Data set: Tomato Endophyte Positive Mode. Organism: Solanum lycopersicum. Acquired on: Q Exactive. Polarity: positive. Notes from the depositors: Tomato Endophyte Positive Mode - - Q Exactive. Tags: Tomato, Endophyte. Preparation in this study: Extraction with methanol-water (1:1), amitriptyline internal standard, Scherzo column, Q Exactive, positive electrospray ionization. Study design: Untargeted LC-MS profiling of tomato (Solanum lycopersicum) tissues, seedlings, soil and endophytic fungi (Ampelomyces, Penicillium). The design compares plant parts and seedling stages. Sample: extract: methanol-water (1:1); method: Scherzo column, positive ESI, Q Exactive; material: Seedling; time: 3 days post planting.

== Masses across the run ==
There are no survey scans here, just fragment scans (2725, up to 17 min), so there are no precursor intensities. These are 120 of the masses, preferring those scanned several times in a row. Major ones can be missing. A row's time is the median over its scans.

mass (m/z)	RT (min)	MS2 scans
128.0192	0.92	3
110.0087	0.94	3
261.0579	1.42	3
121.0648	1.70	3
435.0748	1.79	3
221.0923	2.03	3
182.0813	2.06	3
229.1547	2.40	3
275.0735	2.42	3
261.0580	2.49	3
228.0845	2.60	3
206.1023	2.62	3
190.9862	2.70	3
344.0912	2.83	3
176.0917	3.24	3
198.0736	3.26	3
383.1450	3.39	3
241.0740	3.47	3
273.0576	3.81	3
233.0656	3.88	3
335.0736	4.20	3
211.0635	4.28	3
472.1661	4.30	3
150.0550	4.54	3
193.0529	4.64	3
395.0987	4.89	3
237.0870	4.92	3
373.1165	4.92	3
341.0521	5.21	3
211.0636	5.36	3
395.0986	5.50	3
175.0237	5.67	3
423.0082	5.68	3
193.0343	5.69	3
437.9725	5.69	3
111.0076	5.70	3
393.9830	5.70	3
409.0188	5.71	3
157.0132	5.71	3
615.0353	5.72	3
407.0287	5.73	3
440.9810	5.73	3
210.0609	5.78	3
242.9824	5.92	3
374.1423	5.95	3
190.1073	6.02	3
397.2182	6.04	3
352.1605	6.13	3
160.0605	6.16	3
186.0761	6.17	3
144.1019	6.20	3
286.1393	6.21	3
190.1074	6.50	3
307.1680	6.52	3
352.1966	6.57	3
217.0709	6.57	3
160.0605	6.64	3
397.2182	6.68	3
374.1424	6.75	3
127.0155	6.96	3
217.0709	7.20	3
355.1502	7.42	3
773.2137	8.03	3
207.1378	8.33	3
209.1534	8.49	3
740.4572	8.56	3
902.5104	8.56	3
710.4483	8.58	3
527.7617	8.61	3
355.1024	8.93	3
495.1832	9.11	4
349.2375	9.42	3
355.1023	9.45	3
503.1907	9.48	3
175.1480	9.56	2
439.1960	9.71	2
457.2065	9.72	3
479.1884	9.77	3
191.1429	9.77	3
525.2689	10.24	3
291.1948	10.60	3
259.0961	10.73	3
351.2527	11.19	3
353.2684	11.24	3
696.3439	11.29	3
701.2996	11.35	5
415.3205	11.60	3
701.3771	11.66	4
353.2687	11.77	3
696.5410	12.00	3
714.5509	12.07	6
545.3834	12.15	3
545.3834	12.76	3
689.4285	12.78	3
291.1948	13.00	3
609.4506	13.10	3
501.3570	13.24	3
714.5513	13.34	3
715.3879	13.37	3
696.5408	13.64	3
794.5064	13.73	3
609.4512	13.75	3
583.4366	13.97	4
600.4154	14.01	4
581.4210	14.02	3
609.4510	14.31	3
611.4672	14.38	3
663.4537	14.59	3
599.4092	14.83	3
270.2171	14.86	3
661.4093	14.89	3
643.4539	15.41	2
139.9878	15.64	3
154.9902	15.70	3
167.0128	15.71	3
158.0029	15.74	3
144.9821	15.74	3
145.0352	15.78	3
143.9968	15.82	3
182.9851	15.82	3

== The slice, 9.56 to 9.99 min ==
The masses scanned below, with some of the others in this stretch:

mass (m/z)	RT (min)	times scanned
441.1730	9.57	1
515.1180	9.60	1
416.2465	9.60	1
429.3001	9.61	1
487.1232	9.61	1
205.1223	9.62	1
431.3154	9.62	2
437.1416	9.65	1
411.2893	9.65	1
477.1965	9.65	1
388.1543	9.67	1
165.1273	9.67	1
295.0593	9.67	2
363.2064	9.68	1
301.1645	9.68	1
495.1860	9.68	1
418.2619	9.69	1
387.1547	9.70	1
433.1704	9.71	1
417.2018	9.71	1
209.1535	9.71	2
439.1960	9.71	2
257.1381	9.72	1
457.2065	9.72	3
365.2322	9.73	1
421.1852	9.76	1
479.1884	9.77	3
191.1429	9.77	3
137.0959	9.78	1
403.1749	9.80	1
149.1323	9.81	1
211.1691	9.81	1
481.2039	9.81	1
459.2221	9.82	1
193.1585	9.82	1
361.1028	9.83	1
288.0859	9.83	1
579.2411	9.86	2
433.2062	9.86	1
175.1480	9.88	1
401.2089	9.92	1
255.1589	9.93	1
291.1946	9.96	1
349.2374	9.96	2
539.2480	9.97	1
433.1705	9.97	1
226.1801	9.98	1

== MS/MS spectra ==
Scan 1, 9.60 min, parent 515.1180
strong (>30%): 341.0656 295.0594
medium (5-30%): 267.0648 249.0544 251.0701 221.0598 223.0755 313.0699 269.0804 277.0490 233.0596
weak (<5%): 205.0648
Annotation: The ion is C25H23O12+. Estimated probability 1.00.
Peaks:
- 341.0656 C18H13O7+
- 313.0699 C17H13O6+
- 295.0594 C17H11O5+
- 277.0490 C17H9O4+
- 269.0804 C16H13O4+
- 267.0648 C16H11O4+
- 251.0701 C16H11O3+
- 249.0544 C16H9O3+
- 233.0596 C16H9O2+
- 223.0755 C15H11O2+
- 221.0598 C15H9O2+
- 205.0648 C15H9O+

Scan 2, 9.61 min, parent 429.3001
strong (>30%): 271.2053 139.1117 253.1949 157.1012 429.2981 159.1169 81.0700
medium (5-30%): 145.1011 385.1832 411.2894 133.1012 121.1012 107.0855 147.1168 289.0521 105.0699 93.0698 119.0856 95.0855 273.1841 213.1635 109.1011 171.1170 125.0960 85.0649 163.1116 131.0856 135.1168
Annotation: Ion C27H41O4+, likely [M+H]+ of C27H40O4; structure open. Estimated probability 0.85. Class: Steroids and steroid derivatives.
Chance of each structure for C27H40O4 [M+H]+:
- C=C1COC2(OC3CC4C5CC=C6CC(O)CCC6(C)C5CCC4(C)C3C2C)C(O)C1 (in silico), p=6%
- CC1COC2(OC3CC4C5CC(O)C6CC=CCC6(C)C5CCC4(C)C3C2C)C(=O)C1, p=4%
- not listed, p=90%
Peaks:
- 429.2981 precursor
- 411.2894 C27H39O3+
- 273.1841 C18H25O2+
- 271.2053 C19H27O+
- 253.1949 C19H25+
- 213.1635 C16H21+
- 171.1170 C13H15+
- 163.1116 C11H15O+
- 159.1169 C12H15+
- 157.1012 C12H13+
- 147.1168 C11H15+
- 145.1011 C11H13+
- 139.1117 C9H15O+
- 135.1168 C10H15+
- 133.1012 C10H13+
- 131.0856 C10H11+
- 125.0960 C8H13O+
- 121.1012 C9H13+
- 119.0856 C9H11+
- 109.1011 C8H13+
- 107.0855 C8H11+
- 105.0699 C8H9+
- 95.0855 C7H11+
- 93.0698 C7H9+
- 85.0649 C5H9O+
- 81.0700 C6H9+

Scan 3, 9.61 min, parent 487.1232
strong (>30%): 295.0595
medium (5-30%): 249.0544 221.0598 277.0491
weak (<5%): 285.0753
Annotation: The ion is C24H23O11+. Estimated probability 0.97.
Peaks:
- 295.0595 C17H11O5+
- 285.0753 C16H13O5+
- 277.0491 C17H9O4+
- 249.0544 C16H9O3+
- 221.0598 C15H9O2+

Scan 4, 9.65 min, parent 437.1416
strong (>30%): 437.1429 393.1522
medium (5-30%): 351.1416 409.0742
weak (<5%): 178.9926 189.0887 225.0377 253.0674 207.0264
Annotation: Ion C19H26NaO10+, likely [M+Na]+ of C19H26O10; structure open. Estimated probability 0.95.
Peaks:
- 437.1429 precursor
- 393.1522 C18H26NaO8+
- 351.1416 C16H24NaO7+
- 253.0674 C10H14NaO6+
- 225.0377 C8H10NaO6+
- 207.0264 C8H8NaO5+
- 189.0887 C10H14NaO2+

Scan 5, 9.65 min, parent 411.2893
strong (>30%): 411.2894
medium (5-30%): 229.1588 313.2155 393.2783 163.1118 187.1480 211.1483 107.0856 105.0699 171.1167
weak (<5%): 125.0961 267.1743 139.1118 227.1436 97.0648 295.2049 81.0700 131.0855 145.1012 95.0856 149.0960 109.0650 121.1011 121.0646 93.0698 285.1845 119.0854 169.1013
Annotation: Elutes with scan 2, and the two masses fit one molecule, C27H40O4, as [M+H]+ there and [M+H-H2O]+ here. The ion is then C27H39O3+.
Peaks:
- 411.2894 precursor
- 393.2783 C27H37O2+
- 313.2155 C21H29O2+
- 295.2049 C21H27O+
- 285.1845 C19H25O2+
- 267.1743 C19H23O+
- 229.1588 C16H21O+
- 227.1436 C16H19O+
- 211.1483 C16H19+
- 187.1480 C14H19+
- 171.1167 C13H15+
- 169.1013 C13H13+
- 163.1118 C11H15O+
- 149.0960 C10H13O+
- 145.1012 C11H13+
- 139.1118 C9H15O+
- 131.0855 C10H11+
- 125.0961 C8H13O+
- 121.1011 C9H13+
- 121.0646 C8H9O+
- 119.0854 C9H11+
- 109.0650 C7H9O+
- 107.0856 C8H11+
- 105.0699 C8H9+
- 97.0648 C6H9O+
- 95.0856 C7H11+
- 93.0698 C7H9+
- 81.0700 C6H9+

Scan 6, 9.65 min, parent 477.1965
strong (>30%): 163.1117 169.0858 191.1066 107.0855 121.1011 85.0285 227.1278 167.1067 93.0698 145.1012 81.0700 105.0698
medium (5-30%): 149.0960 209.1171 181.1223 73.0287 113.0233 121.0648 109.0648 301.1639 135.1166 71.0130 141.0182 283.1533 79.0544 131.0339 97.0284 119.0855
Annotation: Ion C21H33O12+, likely [M+H]+ of C21H32O12; structure open. Estimated probability 0.71.
Peaks:
- 301.1639 C15H25O6+
- 283.1533 C15H23O5+
- 227.1278 C12H19O4+
- 209.1171 C12H17O3+
- 191.1066 C12H15O2+
- 181.1223 C11H17O2+
- 169.0858 C9H13O3+
- 167.1067 C10H15O2+
- 163.1117 C11H15O+
- 149.0960 C10H13O+
- 145.1012 C11H13+
- 141.0182 C6H5O4+
- 135.1166 C10H15+
- 131.0339 C5H7O4+
- 121.1011 C9H13+
- 121.0648 C8H9O+
- 119.0855 C9H11+
- 113.0233 C5H5O3+
- 109.0648 C7H9O+
- 107.0855 C8H11+
- 105.0698 C8H9+
- 97.0284 C5H5O2+
- 93.0698 C7H9+
- 85.0285 C4H5O2+
- 81.0700 C6H9+
- 79.0544 C6H7+
- 73.0287 C3H5O2+
- 71.0130 C3H3O2+

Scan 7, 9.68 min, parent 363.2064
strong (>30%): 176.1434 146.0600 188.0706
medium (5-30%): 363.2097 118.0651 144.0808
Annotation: Tentative composition C23H27N2O2+. Estimated probability 0.83.
Peaks:
- 363.2097 precursor
- 188.0706 C11H10NO2+
- 176.1434 C12H18N+
- 146.0600 C9H8NO+
- 144.0808 C10H10N+
- 118.0651 C8H8N+

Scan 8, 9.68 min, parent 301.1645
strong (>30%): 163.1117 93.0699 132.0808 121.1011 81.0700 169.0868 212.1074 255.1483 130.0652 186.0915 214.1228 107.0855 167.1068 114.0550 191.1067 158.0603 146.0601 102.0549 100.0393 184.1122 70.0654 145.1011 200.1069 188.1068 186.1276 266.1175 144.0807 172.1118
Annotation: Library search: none. Formula: undetermined. Losses from the precursor: C6H12O6 to 121.1011. By mass alone: 172.1118 C12H14N+, 163.1117 C11H15O+, 144.0807 C10H10N+, 132.0808 C9H10N+, 130.0652 C9H8N+, 121.1011 C9H13+, 114.0550 C5H8NO2+, 107.0855 C8H11+, 102.0549 C4H8NO2+, 100.0393 C4H6NO2+, 93.0699 C7H9+, 81.0700 C6H9+, 70.0654 C4H8N+. Commonly read as 130.0652 (indole methylene), 70.0654 (proline immonium), though other structures fit.

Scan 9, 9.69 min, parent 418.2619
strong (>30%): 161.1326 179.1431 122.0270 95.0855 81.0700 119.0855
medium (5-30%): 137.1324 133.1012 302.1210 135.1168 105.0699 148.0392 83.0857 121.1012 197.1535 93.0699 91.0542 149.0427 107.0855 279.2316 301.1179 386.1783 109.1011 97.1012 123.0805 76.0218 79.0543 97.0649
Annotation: Ion C21H40NO5S+, likely [M+H]+ of C21H39NO5S; structure open. Estimated probability 0.96.
Peaks:
- 279.2316 C18H31O2+
- 197.1535 C12H21O2+
- 179.1431 C12H19O+
- 161.1326 C12H17+
- 149.0427 C9H9S+
- 148.0392 C8H6NO2+
- 137.1324 C10H17+
- 135.1168 C10H15+
- 133.1012 C10H13+
- 123.0805 C8H11O+
- 122.0270 C3H8NO2S+
- 121.1012 C9H13+
- 119.0855 C9H11+
- 109.1011 C8H13+
- 107.0855 C8H11+
- 105.0699 C8H9+
- 97.1012 C7H13+
- 97.0649 C6H9O+
- 95.0855 C7H11+
- 93.0699 C7H9+
- 91.0542 C7H7+
- 83.0857 C6H11+
- 81.0700 C6H9+
- 79.0543 C6H7+
- 76.0218 C2H6NS+

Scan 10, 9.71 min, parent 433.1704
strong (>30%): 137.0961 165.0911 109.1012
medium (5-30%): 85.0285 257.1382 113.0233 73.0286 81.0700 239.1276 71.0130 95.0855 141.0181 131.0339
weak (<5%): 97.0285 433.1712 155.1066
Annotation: Tentative composition C19H29O11+. Estimated probability 0.56.
Peaks:
- 433.1712 precursor
- 257.1382 C13H21O5+
- 239.1276 C13H19O4+
- 165.0911 C10H13O2+
- 155.1066 C9H15O2+
- 141.0181 C6H5O4+
- 137.0961 C9H13O+
- 131.0339 C5H7O4+
- 113.0233 C5H5O3+
- 109.1012 C8H13+
- 97.0285 C5H5O2+
- 95.0855 C7H11+
- 85.0285 C4H5O2+
- 81.0700 C6H9+
- 73.0286 C3H5O2+
- 71.0130 C3H3O2+

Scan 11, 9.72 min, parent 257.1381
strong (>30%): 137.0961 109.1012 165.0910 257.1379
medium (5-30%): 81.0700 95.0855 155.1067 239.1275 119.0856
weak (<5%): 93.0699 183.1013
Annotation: The ion is C13H21O5+. Estimated probability 0.96.
Peaks:
- 257.1379 precursor
- 239.1275 C13H19O4+
- 183.1013 C10H15O3+
- 165.0910 C10H13O2+
- 155.1067 C9H15O2+
- 137.0961 C9H13O+
- 119.0856 C9H11+
- 109.1012 C8H13+
- 95.0855 C7H11+
- 93.0699 C7H9+
- 81.0700 C6H9+

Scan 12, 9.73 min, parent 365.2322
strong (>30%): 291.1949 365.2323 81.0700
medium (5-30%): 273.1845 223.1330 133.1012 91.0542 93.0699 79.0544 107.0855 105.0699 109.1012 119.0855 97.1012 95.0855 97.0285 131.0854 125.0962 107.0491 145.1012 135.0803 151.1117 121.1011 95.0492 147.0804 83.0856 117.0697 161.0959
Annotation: The ion is C21H33O5+. Estimated probability 0.99.
Peaks:
- 365.2323 precursor
- 291.1949 C18H27O3+
- 273.1845 C18H25O2+
- 223.1330 C13H19O3+
- 161.0959 C11H13O+
- 151.1117 C10H15O+
- 147.0804 C10H11O+
- 145.1012 C11H13+
- 135.0803 C9H11O+
- 133.1012 C10H13+
- 131.0854 C10H11+
- 125.0962 C8H13O+
- 121.1011 C9H13+
- 119.0855 C9H11+
- 117.0697 C9H9+
- 109.1012 C8H13+
- 107.0855 C8H11+
- 107.0491 C7H7O+
- 105.0699 C8H9+
- 97.1012 C7H13+
- 97.0285 C5H5O2+
- 95.0855 C7H11+
- 95.0492 C6H7O+
- 93.0699 C7H9+
- 91.0542 C7H7+
- 83.0856 C6H11+
- 81.0700 C6H9+
- 79.0544 C6H7+

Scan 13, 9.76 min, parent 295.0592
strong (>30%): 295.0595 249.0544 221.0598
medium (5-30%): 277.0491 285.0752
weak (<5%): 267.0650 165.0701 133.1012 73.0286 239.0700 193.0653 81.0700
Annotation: The ion is C17H11O5+. Estimated probability 0.97.
Chance of each structure for C17H12O6 [M+H-H2O]+:
- O=C(O)C=Cc1cc(O)c2c(c1)C=Cc1cc(O)c(O)cc1O2, p=6%
- O=C(O)c1cc(-c2ccc(O)c(O)c2)c2cc(O)c(O)cc2c1, p=5%
- not listed, p=89%
Peaks:
- 295.0595 precursor
- 277.0491 C17H9O4+
- 267.0650 C16H11O4+
- 249.0544 C16H9O3+
- 239.0700 C15H11O3+
- 221.0598 C15H9O2+
- 193.0653 C14H9O+
- 165.0701 C13H9+

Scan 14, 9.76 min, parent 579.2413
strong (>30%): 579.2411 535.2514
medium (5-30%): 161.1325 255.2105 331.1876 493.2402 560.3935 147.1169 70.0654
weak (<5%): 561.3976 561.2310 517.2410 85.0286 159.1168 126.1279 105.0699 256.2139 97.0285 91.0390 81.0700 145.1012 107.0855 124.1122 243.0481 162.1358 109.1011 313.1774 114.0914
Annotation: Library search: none. Ranked ion formulas (unconfirmed): C24H39N2O14+ 0.09. Losses from the precursor: H2O to 561.2310, CO2 to 535.2514, C3H2O3 to 493.2402. By mass alone: 161.1325 C12H17+, 159.1168 C12H15+, 147.1169 C11H15+, 145.1012 C11H13+, 126.1279 C8H16N+, 124.1122 C8H14N+, 114.0914 C6H12NO+, 109.1011 C8H13+, 107.0855 C8H11+, 105.0699 C8H9+, 97.0285 C5H5O2+, 91.0390 C3H7O3+, 85.0286 C4H5O2+, 81.0700 C6H9+, 70.0654 C4H8N+. Commonly read as 70.0654 (proline immonium), though other structures fit.

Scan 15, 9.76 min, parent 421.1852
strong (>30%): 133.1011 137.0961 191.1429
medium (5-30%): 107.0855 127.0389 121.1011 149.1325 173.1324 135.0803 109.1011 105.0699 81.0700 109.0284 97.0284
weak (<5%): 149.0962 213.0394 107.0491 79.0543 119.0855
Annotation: The ion is C22H29O8+. Estimated probability 0.93.
Peaks:
- 213.0394 C9H9O6+
- 191.1429 C13H19O+
- 173.1324 C13H17+
- 149.1325 C11H17+
- 149.0962 C10H13O+
- 137.0961 C9H13O+
- 135.0803 C9H11O+
- 133.1011 C10H13+
- 127.0389 C6H7O3+
- 121.1011 C9H13+
- 119.0855 C9H11+
- 109.1011 C8H13+
- 109.0284 C6H5O2+
- 107.0855 C8H11+
- 107.0491 C7H7O+
- 105.0699 C8H9+
- 97.0284 C5H5O2+
- 81.0700 C6H9+
- 79.0543 C6H7+

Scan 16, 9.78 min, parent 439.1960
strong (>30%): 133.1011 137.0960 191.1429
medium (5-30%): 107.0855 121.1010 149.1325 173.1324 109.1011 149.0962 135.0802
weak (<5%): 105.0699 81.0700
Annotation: The ion is C22H31O9+. Estimated probability 0.94.
Peaks:
- 191.1429 C13H19O+
- 173.1324 C13H17+
- 149.1325 C11H17+
- 149.0962 C10H13O+
- 137.0960 C9H13O+
- 135.0802 C9H11O+
- 133.1011 C10H13+
- 121.1010 C9H13+
- 109.1011 C8H13+
- 107.0855 C8H11+
- 105.0699 C8H9+
- 81.0700 C6H9+

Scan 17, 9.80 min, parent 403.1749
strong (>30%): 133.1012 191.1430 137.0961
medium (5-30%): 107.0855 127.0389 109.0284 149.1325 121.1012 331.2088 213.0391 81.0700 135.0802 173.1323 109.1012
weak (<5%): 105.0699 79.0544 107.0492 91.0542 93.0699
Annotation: Ion C22H27O7+, likely [M+H]+ of C22H26O7; structure open. Estimated probability 0.81.
Peaks:
- 213.0391 C9H9O6+
- 191.1430 C13H19O+
- 173.1323 C13H17+
- 149.1325 C11H17+
- 137.0961 C9H13O+
- 135.0802 C9H11O+
- 133.1012 C10H13+
- 127.0389 C6H7O3+
- 121.1012 C9H13+
- 109.1012 C8H13+
- 109.0284 C6H5O2+
- 107.0855 C8H11+
- 107.0492 C7H7O+
- 105.0699 C8H9+
- 93.0699 C7H9+
- 91.0542 C7H7+
- 81.0700 C6H9+
- 79.0544 C6H7+

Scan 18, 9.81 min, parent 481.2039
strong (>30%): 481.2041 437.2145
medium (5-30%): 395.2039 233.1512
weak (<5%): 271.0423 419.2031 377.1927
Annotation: Ion C22H34NaO10+, likely [M+Na]+ of C22H34O10; structure open. Estimated probability 0.97.
Chance of each structure for C22H34O10 [M+Na]+:
- CC1=CC(=O)CC(C)(C)C1CCC(C)OC1OC(COC(=O)CC(=O)O)C(O)C(O)C1O, p=35%
- not listed, p=65%
Peaks:
- 481.2041 precursor
- 437.2145 C21H34NaO8+
- 419.2031 C21H32NaO7+
- 395.2039 C19H32NaO7+
- 377.1927 C19H30NaO6+
- 271.0423 C9H12NaO8+
- 233.1512 C13H22NaO2+

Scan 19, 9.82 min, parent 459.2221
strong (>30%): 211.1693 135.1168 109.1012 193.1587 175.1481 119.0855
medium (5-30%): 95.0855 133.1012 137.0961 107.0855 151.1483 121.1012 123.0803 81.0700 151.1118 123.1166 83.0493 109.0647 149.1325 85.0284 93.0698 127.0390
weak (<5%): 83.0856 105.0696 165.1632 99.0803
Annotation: Elutes with scan 18, and the two masses fit one molecule, C22H34O10, as [M+Na]+ there and [M+H]+ here. So this ion is probably C22H35O10+.
Peaks:
- 211.1693 C13H23O2+
- 193.1587 C13H21O+
- 175.1481 C13H19+
- 165.1632 C12H21+
- 151.1483 C11H19+
- 151.1118 C10H15O+
- 149.1325 C11H17+
- 137.0961 C9H13O+
- 135.1168 C10H15+
- 133.1012 C10H13+
- 127.0390 C6H7O3+
- 123.1166 C9H15+
- 123.0803 C8H11O+
- 121.1012 C9H13+
- 119.0855 C9H11+
- 109.1012 C8H13+
- 109.0647 C7H9O+
- 107.0855 C8H11+
- 105.0696 C8H9+
- 99.0803 C6H11O+
- 95.0855 C7H11+
- 93.0698 C7H9+
- 85.0284 C4H5O2+
- 83.0856 C6H11+
- 83.0493 C5H7O+
- 81.0700 C6H9+

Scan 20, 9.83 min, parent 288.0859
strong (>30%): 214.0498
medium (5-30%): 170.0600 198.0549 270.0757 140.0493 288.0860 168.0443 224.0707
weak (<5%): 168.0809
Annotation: Tentative composition C15H14NO5+. Estimated probability 0.59.
Peaks:
- 288.0860 precursor
- 270.0757 C15H12NO4+
- 224.0707 C14H10NO2+
- 214.0498 C12H8NO3+
- 198.0549 C12H8NO2+
- 170.0600 C11H8NO+
- 168.0809 C12H10N+
- 168.0443 C11H6NO+
- 140.0493 C10H6N+

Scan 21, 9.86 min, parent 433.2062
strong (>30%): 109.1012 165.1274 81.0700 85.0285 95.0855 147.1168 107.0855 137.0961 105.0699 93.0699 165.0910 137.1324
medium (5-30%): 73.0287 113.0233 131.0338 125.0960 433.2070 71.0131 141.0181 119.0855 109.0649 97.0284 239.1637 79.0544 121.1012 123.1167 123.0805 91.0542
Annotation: The ion is C20H33O10+. Estimated probability 0.95.
Peaks:
- 433.2070 precursor
- 239.1637 C14H23O3+
- 165.1274 C11H17O+
- 165.0910 C10H13O2+
- 147.1168 C11H15+
- 141.0181 C6H5O4+
- 137.1324 C10H17+
- 137.0961 C9H13O+
- 131.0338 C5H7O4+
- 125.0960 C8H13O+
- 123.1167 C9H15+
- 123.0805 C8H11O+
- 121.1012 C9H13+
- 119.0855 C9H11+
- 113.0233 C5H5O3+
- 109.1012 C8H13+
- 109.0649 C7H9O+
- 107.0855 C8H11+
- 105.0699 C8H9+
- 97.0284 C5H5O2+
- 95.0855 C7H11+
- 93.0699 C7H9+
- 91.0542 C7H7+
- 85.0285 C4H5O2+
- 81.0700 C6H9+
- 79.0544 C6H7+
- 73.0287 C3H5O2+
- 71.0131 C3H3O2+

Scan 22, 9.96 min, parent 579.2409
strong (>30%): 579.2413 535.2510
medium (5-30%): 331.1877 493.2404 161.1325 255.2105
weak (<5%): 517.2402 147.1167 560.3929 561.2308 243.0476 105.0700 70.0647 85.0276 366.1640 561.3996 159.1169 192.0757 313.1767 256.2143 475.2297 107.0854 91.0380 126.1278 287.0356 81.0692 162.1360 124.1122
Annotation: Ion C27H40NaO12+, likely [M+Na]+ of C27H40O12; structure open. Estimated probability 0.92.
Peaks:
- 579.2413 precursor
- 561.2308 C27H38NaO11+
- 535.2510 C26H40NaO10+
- 517.2402 C26H38NaO9+
- 493.2404 C24H38NaO9+
- 475.2297 C24H36NaO8+
- 331.1877 C18H28NaO4+
- 313.1767 C18H26NaO3+
- 255.2105 C19H27+
- 243.0476 C8H12NaO7+
- 161.1325 C12H17+
- 159.1169 C12H15+
- 147.1167 C11H15+
- 107.0854 C8H11+
- 105.0700 C8H9+
- 91.0380 C3H7O3+
- 85.0276 C4H5O2+
- 81.0692 C6H9+

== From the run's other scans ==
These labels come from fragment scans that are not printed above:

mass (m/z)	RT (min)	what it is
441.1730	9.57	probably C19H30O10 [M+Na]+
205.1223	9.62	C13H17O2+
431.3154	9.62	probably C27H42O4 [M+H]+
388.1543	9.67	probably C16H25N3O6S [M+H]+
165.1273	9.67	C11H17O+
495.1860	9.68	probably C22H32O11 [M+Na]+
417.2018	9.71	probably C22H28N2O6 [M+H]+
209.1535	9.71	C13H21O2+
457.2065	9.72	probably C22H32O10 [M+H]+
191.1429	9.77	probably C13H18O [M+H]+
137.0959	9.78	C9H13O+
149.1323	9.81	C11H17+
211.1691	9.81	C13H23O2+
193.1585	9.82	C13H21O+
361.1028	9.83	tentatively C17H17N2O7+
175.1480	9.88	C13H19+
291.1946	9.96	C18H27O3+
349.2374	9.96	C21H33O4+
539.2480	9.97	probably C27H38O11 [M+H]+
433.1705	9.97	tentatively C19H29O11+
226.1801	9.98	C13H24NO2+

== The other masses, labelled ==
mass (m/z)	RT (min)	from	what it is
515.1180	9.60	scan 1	C25H23O12+
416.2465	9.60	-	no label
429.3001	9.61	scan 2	probably C27H40O4 [M+H]+
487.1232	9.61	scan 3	C24H23O11+
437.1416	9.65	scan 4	probably C19H26O10 [M+Na]+
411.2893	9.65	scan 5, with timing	probably [M+H-H2O]+ of the molecule that gives 429.3001 (C27H40O4)
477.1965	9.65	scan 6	probably C21H32O12 [M+H]+
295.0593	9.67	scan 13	C17H11O5+
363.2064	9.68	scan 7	tentatively C23H27N2O2+
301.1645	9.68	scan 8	no label
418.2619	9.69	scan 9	probably C21H39NO5S [M+H]+
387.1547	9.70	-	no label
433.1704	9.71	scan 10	tentatively C19H29O11+
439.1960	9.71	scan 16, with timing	probably [M+H-H2O]+ of the molecule that gives 457.2065 (C22H32O10)
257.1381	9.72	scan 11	C13H21O5+
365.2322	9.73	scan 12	C21H33O5+
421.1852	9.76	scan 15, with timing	probably [M+H-2H2O]+ of the molecule that gives 457.2065 (C22H32O10)
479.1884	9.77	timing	probably [M+Na]+ of the molecule that gives 457.2065 (C22H32O10)
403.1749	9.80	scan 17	probably C22H26O7 [M+H]+
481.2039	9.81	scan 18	probably C22H34O10 [M+Na]+
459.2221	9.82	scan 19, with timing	probably [M+H]+ of the molecule that gives 481.2039 (C22H34O10)
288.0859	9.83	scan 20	tentatively C15H14NO5+
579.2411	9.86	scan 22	probably C27H40O12 [M+Na]+
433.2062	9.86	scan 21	C20H33O10+
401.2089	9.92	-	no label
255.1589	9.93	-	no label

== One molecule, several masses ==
- At 9.61 min, 2 masses probably come from one molecule, C27H40O4: 429.3001 [M+H]+ and 411.2893 [M+H-H2O]+.
- At 9.72 min, 4 masses probably come from one molecule, C22H32O10: 457.2065 [M+H]+, 479.1884 [M+Na]+, 439.1960 [M+H-H2O]+ and 421.1852 [M+H-2H2O]+.
- At 9.81 min, 2 masses probably come from one molecule, C22H34O10: 481.2039 [M+Na]+ and 459.2221 [M+H]+.